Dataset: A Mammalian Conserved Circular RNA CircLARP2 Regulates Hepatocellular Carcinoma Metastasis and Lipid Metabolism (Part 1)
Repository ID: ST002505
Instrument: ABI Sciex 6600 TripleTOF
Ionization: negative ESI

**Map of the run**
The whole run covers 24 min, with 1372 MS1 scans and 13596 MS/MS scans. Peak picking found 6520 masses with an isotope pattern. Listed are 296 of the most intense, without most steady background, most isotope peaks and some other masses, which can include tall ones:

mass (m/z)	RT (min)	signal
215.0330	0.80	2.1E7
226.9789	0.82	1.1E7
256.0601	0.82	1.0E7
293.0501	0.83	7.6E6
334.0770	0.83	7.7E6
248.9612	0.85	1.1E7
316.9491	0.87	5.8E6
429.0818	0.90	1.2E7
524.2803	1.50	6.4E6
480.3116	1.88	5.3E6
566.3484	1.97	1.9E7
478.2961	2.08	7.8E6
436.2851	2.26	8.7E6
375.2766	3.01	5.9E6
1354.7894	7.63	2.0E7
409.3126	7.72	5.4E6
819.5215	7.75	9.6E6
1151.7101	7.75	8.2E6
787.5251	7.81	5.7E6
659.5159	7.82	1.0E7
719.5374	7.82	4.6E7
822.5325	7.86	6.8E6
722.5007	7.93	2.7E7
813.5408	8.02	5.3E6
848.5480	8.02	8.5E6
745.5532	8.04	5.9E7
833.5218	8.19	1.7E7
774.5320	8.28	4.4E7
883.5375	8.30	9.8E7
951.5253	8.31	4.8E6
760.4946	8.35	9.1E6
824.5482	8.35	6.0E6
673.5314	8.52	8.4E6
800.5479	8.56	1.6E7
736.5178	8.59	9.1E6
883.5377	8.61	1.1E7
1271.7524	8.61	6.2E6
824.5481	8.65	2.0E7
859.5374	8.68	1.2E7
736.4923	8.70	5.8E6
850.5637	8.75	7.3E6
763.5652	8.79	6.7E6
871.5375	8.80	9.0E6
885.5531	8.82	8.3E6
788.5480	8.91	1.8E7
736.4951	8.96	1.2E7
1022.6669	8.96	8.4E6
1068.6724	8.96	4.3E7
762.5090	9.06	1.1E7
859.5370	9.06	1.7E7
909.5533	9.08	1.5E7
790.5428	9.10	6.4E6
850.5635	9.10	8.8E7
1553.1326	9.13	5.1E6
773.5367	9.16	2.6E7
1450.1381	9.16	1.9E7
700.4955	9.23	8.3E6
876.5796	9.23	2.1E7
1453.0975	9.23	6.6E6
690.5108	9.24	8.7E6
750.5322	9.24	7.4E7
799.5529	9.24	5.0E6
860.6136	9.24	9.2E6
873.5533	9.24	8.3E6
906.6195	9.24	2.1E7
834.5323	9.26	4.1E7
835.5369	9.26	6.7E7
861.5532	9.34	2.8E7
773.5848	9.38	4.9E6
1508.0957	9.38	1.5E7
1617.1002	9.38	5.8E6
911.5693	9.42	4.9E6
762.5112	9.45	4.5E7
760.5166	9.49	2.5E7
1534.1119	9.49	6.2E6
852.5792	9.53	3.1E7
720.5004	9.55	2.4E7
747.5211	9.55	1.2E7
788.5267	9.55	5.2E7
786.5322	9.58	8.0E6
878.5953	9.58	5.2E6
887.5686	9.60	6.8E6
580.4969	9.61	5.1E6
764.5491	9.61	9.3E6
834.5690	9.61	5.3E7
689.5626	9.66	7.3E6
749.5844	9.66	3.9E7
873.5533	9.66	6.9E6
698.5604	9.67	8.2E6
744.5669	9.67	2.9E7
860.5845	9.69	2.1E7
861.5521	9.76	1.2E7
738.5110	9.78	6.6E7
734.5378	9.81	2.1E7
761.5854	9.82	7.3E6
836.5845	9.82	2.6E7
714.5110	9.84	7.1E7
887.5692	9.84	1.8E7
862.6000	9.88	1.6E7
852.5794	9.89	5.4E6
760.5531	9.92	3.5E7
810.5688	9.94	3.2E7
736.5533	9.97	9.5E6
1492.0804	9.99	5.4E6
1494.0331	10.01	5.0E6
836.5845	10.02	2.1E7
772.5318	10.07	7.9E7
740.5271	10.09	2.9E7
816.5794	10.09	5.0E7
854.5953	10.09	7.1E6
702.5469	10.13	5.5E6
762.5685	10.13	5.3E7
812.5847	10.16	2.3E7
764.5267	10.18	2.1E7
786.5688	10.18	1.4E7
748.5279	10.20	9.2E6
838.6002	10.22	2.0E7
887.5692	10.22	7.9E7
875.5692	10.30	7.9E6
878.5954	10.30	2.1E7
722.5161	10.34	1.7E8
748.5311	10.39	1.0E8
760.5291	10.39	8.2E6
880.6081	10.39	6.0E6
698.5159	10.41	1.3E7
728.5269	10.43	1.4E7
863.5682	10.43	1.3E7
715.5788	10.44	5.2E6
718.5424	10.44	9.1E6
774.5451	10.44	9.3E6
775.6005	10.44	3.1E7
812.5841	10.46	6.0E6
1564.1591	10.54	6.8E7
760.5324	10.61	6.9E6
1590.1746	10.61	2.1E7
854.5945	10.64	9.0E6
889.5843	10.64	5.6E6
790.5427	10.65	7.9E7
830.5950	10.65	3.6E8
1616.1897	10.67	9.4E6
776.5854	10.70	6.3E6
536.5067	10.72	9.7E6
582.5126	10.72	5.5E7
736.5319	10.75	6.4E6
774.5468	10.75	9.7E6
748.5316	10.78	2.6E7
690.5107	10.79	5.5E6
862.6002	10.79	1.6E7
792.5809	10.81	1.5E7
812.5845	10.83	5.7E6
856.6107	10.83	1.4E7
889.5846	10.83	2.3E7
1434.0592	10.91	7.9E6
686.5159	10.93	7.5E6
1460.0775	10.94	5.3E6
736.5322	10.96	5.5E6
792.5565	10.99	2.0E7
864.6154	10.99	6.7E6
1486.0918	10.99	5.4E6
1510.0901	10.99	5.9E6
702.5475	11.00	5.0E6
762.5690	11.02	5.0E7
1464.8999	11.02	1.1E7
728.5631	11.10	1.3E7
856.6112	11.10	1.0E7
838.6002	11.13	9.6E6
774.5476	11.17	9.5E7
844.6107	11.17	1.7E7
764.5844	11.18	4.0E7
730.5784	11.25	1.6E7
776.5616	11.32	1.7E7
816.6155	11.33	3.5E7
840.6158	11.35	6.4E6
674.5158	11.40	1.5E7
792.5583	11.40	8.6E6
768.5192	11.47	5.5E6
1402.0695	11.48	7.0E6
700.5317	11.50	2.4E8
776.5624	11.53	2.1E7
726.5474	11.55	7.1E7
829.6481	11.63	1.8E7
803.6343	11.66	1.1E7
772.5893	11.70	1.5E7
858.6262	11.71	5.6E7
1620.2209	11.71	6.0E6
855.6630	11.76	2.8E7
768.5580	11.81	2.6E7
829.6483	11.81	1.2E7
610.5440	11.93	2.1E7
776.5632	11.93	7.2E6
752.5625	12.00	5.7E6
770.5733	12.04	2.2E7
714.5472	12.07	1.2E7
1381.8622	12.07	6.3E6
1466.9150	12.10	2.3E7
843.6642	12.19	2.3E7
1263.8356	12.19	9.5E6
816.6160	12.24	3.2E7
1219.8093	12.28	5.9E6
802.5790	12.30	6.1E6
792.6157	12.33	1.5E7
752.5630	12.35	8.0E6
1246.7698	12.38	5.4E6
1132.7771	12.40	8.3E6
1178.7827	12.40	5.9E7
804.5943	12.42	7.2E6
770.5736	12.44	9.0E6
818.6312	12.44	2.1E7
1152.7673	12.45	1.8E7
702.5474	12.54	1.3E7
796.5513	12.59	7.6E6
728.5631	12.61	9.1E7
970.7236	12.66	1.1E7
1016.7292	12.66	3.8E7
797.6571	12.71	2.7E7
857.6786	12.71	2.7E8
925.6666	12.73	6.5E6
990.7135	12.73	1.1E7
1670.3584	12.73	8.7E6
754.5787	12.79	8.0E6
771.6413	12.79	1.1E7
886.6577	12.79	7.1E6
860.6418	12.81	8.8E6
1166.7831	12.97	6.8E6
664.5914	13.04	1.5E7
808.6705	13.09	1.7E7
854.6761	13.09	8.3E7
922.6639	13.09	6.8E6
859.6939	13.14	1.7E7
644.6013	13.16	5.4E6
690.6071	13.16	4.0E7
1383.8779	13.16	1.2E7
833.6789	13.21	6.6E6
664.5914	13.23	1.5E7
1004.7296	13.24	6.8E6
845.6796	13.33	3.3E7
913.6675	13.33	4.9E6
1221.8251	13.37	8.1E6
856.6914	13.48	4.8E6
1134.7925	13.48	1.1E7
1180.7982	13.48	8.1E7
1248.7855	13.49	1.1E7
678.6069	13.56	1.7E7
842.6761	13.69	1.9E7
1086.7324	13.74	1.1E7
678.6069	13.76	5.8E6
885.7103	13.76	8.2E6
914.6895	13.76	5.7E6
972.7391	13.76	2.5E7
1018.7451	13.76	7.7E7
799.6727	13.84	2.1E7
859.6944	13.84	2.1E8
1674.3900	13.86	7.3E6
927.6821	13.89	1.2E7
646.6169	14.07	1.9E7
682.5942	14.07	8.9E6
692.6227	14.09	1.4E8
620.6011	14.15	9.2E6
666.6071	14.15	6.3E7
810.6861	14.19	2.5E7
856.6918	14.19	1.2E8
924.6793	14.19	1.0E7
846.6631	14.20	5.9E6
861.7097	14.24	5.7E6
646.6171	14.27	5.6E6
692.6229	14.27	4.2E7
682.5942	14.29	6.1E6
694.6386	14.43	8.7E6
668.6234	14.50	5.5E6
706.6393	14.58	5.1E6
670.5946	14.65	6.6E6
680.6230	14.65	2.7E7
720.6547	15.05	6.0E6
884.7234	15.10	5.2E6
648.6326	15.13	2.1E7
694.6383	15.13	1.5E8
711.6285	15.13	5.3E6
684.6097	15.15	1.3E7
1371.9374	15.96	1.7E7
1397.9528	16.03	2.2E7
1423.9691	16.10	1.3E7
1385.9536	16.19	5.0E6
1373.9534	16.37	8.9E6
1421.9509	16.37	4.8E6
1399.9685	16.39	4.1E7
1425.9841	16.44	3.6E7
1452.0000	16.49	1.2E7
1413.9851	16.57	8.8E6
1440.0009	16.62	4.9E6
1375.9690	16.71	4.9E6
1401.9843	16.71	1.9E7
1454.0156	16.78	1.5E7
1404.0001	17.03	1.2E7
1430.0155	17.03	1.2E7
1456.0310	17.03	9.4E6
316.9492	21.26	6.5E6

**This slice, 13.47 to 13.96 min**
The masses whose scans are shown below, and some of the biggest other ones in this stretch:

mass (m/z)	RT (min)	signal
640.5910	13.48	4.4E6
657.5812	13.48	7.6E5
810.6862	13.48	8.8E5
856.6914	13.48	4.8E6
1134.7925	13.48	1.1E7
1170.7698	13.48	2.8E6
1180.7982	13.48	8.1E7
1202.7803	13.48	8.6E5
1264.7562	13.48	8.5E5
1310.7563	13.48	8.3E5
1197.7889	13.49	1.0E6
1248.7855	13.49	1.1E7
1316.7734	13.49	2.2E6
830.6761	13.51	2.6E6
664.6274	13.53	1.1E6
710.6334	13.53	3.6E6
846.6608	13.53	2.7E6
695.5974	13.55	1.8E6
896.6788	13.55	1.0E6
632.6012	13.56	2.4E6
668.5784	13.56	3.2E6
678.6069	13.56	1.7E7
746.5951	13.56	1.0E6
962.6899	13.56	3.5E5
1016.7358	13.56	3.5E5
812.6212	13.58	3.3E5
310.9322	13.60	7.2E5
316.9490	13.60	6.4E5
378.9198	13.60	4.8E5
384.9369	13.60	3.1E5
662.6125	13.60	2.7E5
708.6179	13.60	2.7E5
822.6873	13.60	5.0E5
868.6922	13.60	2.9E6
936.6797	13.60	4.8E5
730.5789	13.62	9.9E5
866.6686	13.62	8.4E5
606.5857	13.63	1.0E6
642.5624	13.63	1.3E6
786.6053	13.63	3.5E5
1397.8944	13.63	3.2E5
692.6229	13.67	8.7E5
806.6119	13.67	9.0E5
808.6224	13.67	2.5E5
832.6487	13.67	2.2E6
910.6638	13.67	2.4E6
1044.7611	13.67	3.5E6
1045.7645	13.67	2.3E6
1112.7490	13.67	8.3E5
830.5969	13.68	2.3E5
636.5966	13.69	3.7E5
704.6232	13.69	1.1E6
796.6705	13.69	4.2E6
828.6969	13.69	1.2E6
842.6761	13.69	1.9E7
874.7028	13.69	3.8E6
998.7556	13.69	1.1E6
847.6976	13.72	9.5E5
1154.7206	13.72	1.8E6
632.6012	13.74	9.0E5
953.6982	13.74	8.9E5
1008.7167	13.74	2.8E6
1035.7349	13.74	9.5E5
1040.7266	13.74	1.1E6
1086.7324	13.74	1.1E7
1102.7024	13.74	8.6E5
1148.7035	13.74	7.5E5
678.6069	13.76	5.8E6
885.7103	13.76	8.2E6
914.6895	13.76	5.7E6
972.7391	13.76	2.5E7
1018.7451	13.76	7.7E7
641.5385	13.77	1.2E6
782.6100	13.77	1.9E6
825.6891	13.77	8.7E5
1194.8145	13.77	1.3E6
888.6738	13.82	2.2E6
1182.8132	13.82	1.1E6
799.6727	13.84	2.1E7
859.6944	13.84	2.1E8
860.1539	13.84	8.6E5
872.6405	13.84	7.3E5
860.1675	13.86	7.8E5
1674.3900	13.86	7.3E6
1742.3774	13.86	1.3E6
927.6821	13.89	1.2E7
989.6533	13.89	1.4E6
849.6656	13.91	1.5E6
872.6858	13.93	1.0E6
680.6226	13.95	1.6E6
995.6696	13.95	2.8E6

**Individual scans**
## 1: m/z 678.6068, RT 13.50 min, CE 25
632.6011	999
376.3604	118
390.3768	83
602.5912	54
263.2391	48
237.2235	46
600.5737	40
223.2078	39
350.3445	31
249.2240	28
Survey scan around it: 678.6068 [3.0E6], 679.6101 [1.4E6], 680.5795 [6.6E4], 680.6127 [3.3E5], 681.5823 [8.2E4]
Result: The ion is C42H80NO5-. Confidence 1.00. Class: Sphingolipids.

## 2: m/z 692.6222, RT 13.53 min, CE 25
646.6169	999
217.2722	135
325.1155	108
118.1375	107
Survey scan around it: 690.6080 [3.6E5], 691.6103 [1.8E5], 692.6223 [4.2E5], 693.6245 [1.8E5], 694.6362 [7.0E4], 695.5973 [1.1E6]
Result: The ion is C43H82NO5-. Confidence 0.93. Class: Sphingolipids.

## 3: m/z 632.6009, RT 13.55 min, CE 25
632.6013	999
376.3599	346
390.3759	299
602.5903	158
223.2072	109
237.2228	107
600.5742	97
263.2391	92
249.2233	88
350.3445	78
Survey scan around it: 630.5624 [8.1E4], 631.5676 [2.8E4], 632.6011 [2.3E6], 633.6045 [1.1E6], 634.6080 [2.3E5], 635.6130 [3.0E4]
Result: Appears at about the same time as scan 1, and together they fit one molecule, C41H79NO3, as [M+HCOO]- there and [M-H]- here. That would make the ion C41H78NO3-.

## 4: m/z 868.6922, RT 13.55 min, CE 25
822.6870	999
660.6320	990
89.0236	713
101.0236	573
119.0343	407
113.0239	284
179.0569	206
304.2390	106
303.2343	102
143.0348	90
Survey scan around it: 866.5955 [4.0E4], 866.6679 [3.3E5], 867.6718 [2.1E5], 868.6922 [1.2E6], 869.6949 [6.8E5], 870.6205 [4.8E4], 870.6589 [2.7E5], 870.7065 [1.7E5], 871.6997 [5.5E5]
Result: Assigned product ions: 822.6870 C49H92NO8-, 660.6320 C43H82NO3-. The ion is C50H94NO10-. Confidence 0.99.

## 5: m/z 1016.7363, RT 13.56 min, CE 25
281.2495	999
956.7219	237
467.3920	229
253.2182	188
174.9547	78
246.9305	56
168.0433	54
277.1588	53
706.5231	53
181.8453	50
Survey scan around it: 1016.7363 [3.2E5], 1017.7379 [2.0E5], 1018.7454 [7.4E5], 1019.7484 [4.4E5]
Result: Peaks explained: 467.3920 C32H51O2-, 281.2495 C18H33O2-. C59H103NO10P-; most likely C58H102NO8P as [M+HCOO]-. No structure assigned. Confidence 0.96. Class: Glycerophospholipids.

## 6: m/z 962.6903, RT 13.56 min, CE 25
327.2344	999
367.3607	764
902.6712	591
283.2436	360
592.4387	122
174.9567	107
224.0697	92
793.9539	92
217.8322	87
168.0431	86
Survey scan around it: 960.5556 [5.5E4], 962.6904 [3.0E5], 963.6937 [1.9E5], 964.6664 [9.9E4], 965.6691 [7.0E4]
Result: PC 22:6_24:0, C54H96NO8P, [M+HCOO]-; phosphatidylcholine by its class-specific fragments. Double-bond positions are not determined.

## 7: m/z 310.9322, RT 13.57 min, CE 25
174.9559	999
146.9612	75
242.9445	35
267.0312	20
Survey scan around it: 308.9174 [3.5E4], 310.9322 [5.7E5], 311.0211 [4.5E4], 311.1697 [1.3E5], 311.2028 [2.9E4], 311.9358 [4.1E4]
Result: Reads as inorganic or metal-containing ion. Confidence 0.80.

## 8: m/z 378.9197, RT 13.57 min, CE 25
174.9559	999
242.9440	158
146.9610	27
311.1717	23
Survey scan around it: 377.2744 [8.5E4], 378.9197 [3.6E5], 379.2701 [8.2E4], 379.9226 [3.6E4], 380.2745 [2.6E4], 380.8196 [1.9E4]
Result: Reads as inorganic or metal-containing ion. Confidence 0.80.

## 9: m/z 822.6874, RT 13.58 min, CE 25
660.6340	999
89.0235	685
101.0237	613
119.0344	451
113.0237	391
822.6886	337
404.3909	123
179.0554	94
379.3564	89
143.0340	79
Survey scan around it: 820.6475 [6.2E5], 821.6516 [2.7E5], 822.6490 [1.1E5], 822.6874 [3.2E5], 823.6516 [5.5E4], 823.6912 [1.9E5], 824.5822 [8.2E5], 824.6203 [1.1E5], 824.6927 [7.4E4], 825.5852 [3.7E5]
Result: Appears at about the same time as scan 4, and the two masses fit one molecule, C49H93NO8, as [M+HCOO]- there and [M-H]- here. Mass differences fit C6H10O5 to 660.6340. [M-H]- of HexCer 43:2;O2, C49H93NO8.

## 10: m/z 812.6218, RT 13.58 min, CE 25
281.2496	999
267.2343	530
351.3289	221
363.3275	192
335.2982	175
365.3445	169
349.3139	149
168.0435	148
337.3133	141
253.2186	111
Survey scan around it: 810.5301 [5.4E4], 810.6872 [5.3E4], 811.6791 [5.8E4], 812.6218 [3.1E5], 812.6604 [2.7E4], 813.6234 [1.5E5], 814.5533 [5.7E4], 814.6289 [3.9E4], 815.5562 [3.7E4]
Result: Fragments: 351.3289 C23H43O2-, 281.2496 C18H33O2-, 267.2343 C17H31O2-. C46H87NO8P-; most likely C46H88NO8P as [M-H]-. No structure assigned. Confidence 0.81. Class: Glycerophospholipids.

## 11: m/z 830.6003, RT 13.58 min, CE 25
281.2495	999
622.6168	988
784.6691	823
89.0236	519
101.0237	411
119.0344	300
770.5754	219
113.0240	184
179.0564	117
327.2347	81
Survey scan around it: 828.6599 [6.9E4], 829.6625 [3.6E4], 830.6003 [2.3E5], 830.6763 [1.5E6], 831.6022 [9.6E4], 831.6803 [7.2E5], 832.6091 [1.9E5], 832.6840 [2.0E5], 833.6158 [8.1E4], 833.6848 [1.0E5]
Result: No formula scored well. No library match. The spectrum may be mixed.

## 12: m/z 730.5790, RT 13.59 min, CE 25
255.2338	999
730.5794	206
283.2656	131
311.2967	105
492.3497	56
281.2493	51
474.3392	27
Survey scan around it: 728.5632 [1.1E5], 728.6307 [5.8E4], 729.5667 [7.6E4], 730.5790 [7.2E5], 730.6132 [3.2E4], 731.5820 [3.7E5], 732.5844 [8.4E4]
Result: C41H81NO7P-; most likely C41H82NO7P as [M-H]-. No structure assigned. Confidence 0.94. Class: Glycerophospholipids.

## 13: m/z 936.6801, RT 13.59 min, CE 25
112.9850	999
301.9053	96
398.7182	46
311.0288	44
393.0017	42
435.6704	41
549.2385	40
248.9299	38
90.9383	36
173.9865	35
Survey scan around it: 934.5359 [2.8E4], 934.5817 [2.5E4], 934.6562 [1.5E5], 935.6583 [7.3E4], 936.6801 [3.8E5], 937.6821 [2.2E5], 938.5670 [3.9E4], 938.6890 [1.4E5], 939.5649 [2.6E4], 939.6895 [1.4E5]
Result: Comes out with scan 9, and together they fit one molecule, C49H93NO8, as [M-H]- there and [M+CF3COO]- here. That would make the ion C51H93F3NO10-.

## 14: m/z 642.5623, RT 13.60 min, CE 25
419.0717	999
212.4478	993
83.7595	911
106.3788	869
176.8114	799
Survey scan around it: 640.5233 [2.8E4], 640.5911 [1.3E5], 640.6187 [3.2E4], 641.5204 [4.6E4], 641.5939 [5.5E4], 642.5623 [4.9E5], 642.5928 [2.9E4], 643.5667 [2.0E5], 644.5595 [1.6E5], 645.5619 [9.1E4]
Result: The ion is C39H77ClNO3-. This ion alone may not settle the call. Much of the strong signal is not assigned to this ion.

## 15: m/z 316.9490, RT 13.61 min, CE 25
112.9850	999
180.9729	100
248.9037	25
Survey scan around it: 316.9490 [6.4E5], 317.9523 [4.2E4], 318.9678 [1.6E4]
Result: Reads as inorganic or metal-containing ion. Confidence 0.80.

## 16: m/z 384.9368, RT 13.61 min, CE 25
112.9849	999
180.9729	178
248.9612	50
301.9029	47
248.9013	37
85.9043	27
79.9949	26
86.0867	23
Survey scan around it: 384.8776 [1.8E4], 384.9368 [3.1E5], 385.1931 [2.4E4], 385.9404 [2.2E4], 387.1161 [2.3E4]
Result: Probably not a sample metabolite as such: salt cluster ion, C6O6F9Na2-. Confidence 0.96.

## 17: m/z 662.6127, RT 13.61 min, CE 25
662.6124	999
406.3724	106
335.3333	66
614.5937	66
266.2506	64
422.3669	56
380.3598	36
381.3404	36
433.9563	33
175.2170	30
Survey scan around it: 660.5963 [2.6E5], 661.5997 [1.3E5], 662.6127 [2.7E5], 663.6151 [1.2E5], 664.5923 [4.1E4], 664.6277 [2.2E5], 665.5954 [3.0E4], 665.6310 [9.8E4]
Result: The ion is C42H80NO4-.

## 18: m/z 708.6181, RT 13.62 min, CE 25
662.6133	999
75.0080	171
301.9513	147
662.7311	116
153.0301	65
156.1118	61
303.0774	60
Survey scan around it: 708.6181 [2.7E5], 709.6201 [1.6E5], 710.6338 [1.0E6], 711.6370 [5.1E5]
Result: Mass differences fit CH2O2 to 662.6133. Best ion formula, uncertain: C43H82NO6-. A better scan would help confirm this. Confidence 0.84.

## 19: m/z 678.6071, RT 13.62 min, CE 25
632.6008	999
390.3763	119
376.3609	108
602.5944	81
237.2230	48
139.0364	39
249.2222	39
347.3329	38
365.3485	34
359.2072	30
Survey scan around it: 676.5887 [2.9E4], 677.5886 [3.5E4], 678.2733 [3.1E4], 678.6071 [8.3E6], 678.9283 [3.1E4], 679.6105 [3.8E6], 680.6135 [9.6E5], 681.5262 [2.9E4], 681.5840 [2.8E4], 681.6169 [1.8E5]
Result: The ion is C42H80NO5-. Confidence 1.00. Class: Sphingolipids.

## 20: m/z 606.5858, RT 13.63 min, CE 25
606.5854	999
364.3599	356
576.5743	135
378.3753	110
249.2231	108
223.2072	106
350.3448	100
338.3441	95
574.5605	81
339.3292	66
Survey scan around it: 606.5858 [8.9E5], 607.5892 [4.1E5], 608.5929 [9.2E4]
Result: The ion is C39H76NO3-. Confidence 1.00. Class: Sphingolipids.

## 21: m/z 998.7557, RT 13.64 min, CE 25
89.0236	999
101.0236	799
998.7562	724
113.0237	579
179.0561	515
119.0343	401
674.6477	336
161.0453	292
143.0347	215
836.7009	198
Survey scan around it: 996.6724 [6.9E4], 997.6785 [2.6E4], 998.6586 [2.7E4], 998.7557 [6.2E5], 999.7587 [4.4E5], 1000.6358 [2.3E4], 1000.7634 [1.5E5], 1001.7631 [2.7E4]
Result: Mass differences fit C6H10O5 to 836.7009, C12H20O10 to 674.6477. The ion is C56H104NO13-.

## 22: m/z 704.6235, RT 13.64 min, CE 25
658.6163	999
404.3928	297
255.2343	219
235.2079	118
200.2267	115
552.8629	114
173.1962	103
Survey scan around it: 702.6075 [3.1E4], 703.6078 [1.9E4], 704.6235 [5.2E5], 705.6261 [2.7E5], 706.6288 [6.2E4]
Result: Mass differences fit CH2O2 to 658.6163. Best ion formula, uncertain: C44H82NO5-. A better scan would help confirm this. Confidence 0.82.

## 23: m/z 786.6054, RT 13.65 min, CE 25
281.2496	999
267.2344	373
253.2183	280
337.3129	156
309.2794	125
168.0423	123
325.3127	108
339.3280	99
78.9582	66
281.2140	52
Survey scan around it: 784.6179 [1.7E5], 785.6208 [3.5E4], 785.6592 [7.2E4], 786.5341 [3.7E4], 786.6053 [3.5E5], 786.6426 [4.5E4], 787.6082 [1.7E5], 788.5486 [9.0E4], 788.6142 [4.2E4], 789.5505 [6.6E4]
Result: Fragment formulas: 281.2496 C18H33O2-, 267.2344 C17H31O2-, 253.2183 C16H29O2-. Level 3: PE 39:1 | C44H86NO8P | [M-H]-.

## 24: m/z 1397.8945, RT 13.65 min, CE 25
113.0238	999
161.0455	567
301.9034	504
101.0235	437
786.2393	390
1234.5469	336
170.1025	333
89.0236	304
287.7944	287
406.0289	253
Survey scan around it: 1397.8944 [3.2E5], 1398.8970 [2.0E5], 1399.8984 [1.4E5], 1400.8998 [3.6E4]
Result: Best ion formula, uncertain: C70H129N2O25-.

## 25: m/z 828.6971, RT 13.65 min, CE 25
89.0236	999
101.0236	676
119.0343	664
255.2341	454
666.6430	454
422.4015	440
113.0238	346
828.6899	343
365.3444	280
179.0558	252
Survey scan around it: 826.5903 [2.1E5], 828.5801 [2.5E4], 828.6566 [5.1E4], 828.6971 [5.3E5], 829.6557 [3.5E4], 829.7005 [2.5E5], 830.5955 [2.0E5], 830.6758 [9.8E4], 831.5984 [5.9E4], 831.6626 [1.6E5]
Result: Mass differences fit C6H10O5 to 666.6430. The ion is C48H94NO9-.

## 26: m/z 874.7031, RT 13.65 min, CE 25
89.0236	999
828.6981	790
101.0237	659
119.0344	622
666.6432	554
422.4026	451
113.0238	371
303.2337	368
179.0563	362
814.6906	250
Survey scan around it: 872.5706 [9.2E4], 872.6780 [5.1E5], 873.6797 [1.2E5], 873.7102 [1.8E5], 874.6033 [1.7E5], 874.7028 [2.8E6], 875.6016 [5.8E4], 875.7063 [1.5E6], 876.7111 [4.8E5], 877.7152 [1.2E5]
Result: Mass differences fit CH2O2 to 828.6981. Assigned ions: 828.6981 C48H94NO9-, 666.6432 C42H84NO4-, 422.4026 C27H52NO2-, 119.0344 C4H7O4-. The ion is C49H96NO11-. Confidence 0.92.

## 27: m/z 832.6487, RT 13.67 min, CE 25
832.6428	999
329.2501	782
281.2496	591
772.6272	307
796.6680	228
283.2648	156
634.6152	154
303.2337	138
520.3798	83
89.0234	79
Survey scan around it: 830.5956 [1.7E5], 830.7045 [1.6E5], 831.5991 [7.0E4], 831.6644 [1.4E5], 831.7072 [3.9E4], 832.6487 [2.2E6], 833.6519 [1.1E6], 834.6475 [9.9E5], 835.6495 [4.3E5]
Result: Mass differences fit C2H4O2 to 772.6272. Likely the lipid HexCer 41:1;O2 (C47H91NO8, [M+Cl]-). This ion alone may not settle the call. Confidence 0.88.

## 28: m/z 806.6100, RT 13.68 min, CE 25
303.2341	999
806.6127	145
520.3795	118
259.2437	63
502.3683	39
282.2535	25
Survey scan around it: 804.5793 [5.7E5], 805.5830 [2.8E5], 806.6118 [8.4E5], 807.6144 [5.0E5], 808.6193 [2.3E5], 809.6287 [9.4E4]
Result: Fragment formulas: 520.3795 C27H55NO6P-, 303.2341 C20H31O2-, 259.2437 C19H31-. C47H85NO7P-; most likely C47H86NO7P as [M-H]-. No structure assigned. Confidence 0.83. Class: Glycerophospholipids.

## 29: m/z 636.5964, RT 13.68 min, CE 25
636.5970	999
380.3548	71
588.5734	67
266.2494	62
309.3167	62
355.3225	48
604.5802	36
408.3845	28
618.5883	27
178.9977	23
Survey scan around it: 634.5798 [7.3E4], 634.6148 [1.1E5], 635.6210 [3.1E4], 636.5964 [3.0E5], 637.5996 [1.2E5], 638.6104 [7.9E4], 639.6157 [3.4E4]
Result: Peaks explained: 588.5734 C39H74NO2-, 380.3548 C24H46NO2-, 355.3225 C22H43O3-, 309.3167 C21H41O-, 266.2494 C17H32NO-. The ion is C40H78NO4-. Confidence 1.00.

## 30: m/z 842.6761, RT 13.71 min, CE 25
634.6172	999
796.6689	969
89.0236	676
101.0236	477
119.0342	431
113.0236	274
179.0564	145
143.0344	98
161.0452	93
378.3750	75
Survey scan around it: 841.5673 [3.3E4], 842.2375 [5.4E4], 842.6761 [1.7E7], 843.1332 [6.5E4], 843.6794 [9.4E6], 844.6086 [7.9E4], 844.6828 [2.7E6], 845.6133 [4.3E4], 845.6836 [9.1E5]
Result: Appears at about the same time as scan 27, and the two masses fit one molecule, C47H91NO8, as [M+Cl]- there and [M+HCOO]- here. The ion is then C48H92NO10-.

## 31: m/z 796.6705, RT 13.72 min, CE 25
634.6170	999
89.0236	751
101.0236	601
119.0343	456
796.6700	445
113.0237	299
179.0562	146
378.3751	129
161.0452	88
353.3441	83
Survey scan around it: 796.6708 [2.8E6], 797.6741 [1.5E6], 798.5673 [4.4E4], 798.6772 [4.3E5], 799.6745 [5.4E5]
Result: Appears at about the same time as scan 27, and the two masses fit one molecule, C47H91NO8, as [M+Cl]- there and [M-H]- here. That would make the ion C47H90NO8-.

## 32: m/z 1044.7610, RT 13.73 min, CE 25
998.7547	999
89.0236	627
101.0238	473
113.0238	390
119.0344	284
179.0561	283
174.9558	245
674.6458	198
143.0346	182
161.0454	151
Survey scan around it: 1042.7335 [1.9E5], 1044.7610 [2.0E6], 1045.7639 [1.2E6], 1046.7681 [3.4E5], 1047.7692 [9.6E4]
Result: Comes out with scan 21, and together they fit one molecule, C56H105NO13, as [M-H]- there and [M+HCOO]- here. That would make the ion C57H106NO15-.

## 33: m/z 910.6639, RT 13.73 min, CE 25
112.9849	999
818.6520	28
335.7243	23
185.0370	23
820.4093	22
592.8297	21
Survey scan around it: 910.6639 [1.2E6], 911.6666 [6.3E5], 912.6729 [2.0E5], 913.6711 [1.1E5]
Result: Comes out with scan 27, and together they fit one molecule, C47H91NO8, as [M+Cl]- there and [M+CF3COO]- here. From this scan alone: The ion is C49H93NNaO12-. This ion alone may not settle the call.

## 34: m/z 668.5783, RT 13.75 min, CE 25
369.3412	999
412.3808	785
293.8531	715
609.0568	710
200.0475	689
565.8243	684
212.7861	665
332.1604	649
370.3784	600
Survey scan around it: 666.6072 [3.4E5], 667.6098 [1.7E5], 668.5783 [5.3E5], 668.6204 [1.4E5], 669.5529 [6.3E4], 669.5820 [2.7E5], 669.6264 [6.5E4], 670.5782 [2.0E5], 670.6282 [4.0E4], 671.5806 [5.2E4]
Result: This mass peaks at the same time as that of scan 1, and the two masses fit one molecule, C41H79NO3, as [M+HCOO]- there and [M+Cl]- here. So this ion is probably C41H79ClNO3-.

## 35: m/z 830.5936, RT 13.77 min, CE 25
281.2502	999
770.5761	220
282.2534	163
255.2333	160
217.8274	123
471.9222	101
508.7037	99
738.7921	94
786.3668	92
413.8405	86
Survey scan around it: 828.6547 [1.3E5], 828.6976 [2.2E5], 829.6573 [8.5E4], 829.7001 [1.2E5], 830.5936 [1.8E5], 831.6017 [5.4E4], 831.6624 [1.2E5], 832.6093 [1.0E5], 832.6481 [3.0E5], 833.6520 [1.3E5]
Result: Fragment formulas: 281.2502 C18H33O2-, 255.2333 C16H31O2-. Level 3: PC 18:1_18:1 | C44H84NO8P | [M+HCOO]-. Double-bond positions are not determined.

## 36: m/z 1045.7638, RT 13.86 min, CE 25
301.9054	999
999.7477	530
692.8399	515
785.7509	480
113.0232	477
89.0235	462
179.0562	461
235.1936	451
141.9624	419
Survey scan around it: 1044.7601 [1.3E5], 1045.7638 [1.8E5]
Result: Best ion formula, uncertain: C57H106NO15-. The selected precursor is its M+1 isotope peak.

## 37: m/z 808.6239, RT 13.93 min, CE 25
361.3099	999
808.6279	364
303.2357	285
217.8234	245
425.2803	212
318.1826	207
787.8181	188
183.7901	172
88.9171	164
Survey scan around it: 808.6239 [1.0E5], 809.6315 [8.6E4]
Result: Best ion formula, uncertain: C47H87NO7P-. A better scan would help confirm this.

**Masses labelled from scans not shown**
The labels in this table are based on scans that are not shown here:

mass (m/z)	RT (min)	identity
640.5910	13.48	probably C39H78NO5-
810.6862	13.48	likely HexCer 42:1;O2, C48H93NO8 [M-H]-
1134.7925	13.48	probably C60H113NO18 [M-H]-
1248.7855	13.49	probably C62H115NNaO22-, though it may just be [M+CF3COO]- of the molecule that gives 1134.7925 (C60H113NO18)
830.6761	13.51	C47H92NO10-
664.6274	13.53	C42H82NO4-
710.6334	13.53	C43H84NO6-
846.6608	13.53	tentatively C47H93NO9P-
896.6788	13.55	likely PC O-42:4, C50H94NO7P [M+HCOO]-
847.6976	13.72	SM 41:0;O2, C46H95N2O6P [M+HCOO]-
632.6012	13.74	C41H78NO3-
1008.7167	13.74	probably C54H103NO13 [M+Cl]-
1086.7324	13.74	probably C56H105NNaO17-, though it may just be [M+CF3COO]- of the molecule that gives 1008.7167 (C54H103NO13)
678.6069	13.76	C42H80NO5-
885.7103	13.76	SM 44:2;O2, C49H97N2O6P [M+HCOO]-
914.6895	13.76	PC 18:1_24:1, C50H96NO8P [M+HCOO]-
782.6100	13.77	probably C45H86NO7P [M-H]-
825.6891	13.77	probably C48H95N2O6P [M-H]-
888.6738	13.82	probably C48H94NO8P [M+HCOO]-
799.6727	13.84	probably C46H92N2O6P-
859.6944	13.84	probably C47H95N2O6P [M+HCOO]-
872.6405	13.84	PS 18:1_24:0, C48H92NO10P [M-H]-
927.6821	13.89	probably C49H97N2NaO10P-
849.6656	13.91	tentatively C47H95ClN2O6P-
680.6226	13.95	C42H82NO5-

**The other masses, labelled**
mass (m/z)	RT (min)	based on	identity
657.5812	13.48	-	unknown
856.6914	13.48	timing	probably [M+HCOO]- of the molecule that gives 810.6862 (likely HexCer 42:1;O2)
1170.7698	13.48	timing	probably [M+Cl]- of the molecule that gives 1134.7925 (C60H113NO18)
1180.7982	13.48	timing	probably [M+HCOO]- of the molecule that gives 1134.7925 (C60H113NO18)
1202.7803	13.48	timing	probably [M-H+HCOONa]- of the molecule that gives 1134.7925 (C60H113NO18)
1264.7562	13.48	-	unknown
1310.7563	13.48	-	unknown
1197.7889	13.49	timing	probably [M+NO3]- of the molecule that gives 1134.7925 (C60H113NO18)
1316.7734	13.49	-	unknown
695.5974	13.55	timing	probably [M+NO3]- of the molecule that gives 678.6069 (C41H79NO3)
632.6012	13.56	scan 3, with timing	probably [M-H]- of the molecule that gives 678.6069 (C41H79NO3)
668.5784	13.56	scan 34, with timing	probably [M+Cl]- of the molecule that gives 678.6069 (C41H79NO3)
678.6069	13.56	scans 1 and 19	C42H80NO5-, which with 632.6012, 668.5784, 695.5974 and 746.5951 fits [M+HCOO]- of C41H79NO3
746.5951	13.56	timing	probably [M+HCOO+HCOONa]- of the molecule that gives 678.6069 (C41H79NO3)
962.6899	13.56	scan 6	PC 22:6_24:0, C54H96NO8P [M+HCOO]-
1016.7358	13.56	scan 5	probably C58H102NO8P [M+HCOO]-
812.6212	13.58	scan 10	probably C46H88NO8P [M-H]-
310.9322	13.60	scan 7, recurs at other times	probably an inorganic or metal-containing ion (perhaps background, or a peak's tail)
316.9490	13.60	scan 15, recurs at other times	probably an inorganic or metal-containing ion (perhaps background, or a peak's tail)
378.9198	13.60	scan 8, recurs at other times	probably an inorganic or metal-containing ion (perhaps background, or a peak's tail)
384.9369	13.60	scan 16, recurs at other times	probably a salt cluster ion (perhaps background, or a peak's tail)
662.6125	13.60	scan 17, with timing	C42H80NO4-, probably an in-source fragment of the molecule that gives 708.6179 (tentatively C43H82NO6-)
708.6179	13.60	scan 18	tentatively C43H82NO6-
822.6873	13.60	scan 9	likely HexCer 43:2;O2, C49H93NO8 [M-H]-
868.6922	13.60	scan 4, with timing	probably [M+HCOO]- of the molecule that gives 822.6873 (likely HexCer 43:2;O2)
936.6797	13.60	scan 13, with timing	probably [M+CF3COO]- of the molecule that gives 822.6873 (likely HexCer 43:2;O2)
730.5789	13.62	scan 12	probably C41H82NO7P [M-H]-
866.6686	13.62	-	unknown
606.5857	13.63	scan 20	C39H76NO3-
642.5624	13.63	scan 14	probably C39H77ClNO3- (the spectrum may be mixed)
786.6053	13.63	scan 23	PE 39:1, C44H86NO8P [M-H]-
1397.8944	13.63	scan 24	tentatively C70H129N2O25-
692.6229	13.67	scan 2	C43H82NO5-
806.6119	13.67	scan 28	probably C47H86NO7P [M-H]-
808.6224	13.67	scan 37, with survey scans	probably an isotope peak of 806.6119, and not the ion that its scan alone suggests
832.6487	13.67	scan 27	likely HexCer 41:1;O2, C47H91NO8 [M+Cl]-
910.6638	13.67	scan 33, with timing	probably C49H93NNaO12-, though it may just be [M+CF3COO]- of the molecule that gives 832.6487 (likely HexCer 41:1;O2)
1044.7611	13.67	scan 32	C57H106NO15-, which with 998.7556 and 1112.7490 fits [M+HCOO]- of C56H105NO13
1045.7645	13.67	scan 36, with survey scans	probably an isotope peak of 1044.7611
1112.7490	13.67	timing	probably [M+HCOO+HCOONa]- of the molecule that gives 1044.7611 (C56H105NO13)
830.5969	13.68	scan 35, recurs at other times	PC 18:1_18:1, C44H84NO8P [M+HCOO]- (perhaps background, or a peak's tail)
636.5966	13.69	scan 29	C40H78NO4-
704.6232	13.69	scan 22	tentatively C44H82NO5-
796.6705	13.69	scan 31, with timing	probably [M-H]- of the molecule that gives 832.6487 (likely HexCer 41:1;O2)
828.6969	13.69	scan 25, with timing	C48H94NO9-, probably an in-source fragment of the molecule that gives 874.7028 (C49H96NO11-)
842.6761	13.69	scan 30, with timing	probably [M+HCOO]- of the molecule that gives 832.6487 (likely HexCer 41:1;O2)
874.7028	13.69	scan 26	C49H96NO11-
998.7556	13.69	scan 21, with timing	probably [M-H]- of the molecule that gives 1044.7611 (C56H105NO13)
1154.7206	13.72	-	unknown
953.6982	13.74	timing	probably [M+HCOO+HCOONa]- of the molecule that gives 885.7103 (SM 44:2;O2)
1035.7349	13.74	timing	probably [M+NO3]- of the molecule that gives 1008.7167 (C54H103NO13)
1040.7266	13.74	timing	probably [M-H+HCOONa]- of the molecule that gives 1008.7167 (C54H103NO13)
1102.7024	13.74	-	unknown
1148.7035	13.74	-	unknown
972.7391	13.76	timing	probably [M-H]- of the molecule that gives 1008.7167 (C54H103NO13)
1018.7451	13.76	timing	probably [M+HCOO]- of the molecule that gives 1008.7167 (C54H103NO13)
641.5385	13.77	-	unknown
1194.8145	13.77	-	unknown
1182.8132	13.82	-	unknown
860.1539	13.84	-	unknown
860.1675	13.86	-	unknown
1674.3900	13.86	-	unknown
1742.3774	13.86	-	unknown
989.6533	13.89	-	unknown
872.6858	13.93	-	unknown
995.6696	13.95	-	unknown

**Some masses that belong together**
- At 13.48 min, 2 masses probably come from one molecule, likely HexCer 42:1;O2 (C48H93NO8): 810.6862 [M-H]- and 856.6914 [M+HCOO]-.
- At 13.48 min, 5 masses probably come from one molecule, C60H113NO18: 1134.7925 [M-H]-, 1180.7982 [M+HCOO]-, 1170.7698 [M+Cl]-, 1197.7889 [M+NO3]- and 1202.7803 [M-H+HCOONa]-.
- At 13.56 min, 5 masses probably come from one molecule, C41H79NO3: 678.6069 [M+HCOO]-, 632.6012 [M-H]-, 668.5784 [M+Cl]-, 695.5974 [M+NO3]- and 746.5951 [M+HCOO+HCOONa]-.
- At 13.60 min, 3 masses probably come from one molecule, likely HexCer 43:2;O2 (C49H93NO8): 822.6873 [M-H]-, 868.6922 [M+HCOO]- and 936.6797 [M+CF3COO]-.
- At 13.67 min, 3 masses probably come from one molecule, likely HexCer 41:1;O2 (C47H91NO8): 832.6487 [M+Cl]-, 796.6705 [M-H]- and 842.6761 [M+HCOO]-.
- At 13.67 min, 3 masses probably come from one molecule, C56H105NO13: 1044.7611 [M+HCOO]-, 998.7556 [M-H]- and 1112.7490 [M+HCOO+HCOONa]-.
- At 13.74 min, 5 masses probably come from one molecule, C54H103NO13: 1008.7167 [M+Cl]-, 972.7391 [M-H]-, 1018.7451 [M+HCOO]-, 1035.7349 [M+NO3]- and 1040.7266 [M-H+HCOONa]-.
- At 13.76 min, 2 masses probably come from one molecule, SM 44:2;O2 (C49H97N2O6P): 885.7103 [M+HCOO]- and 953.6982 [M+HCOO+HCOONa]-.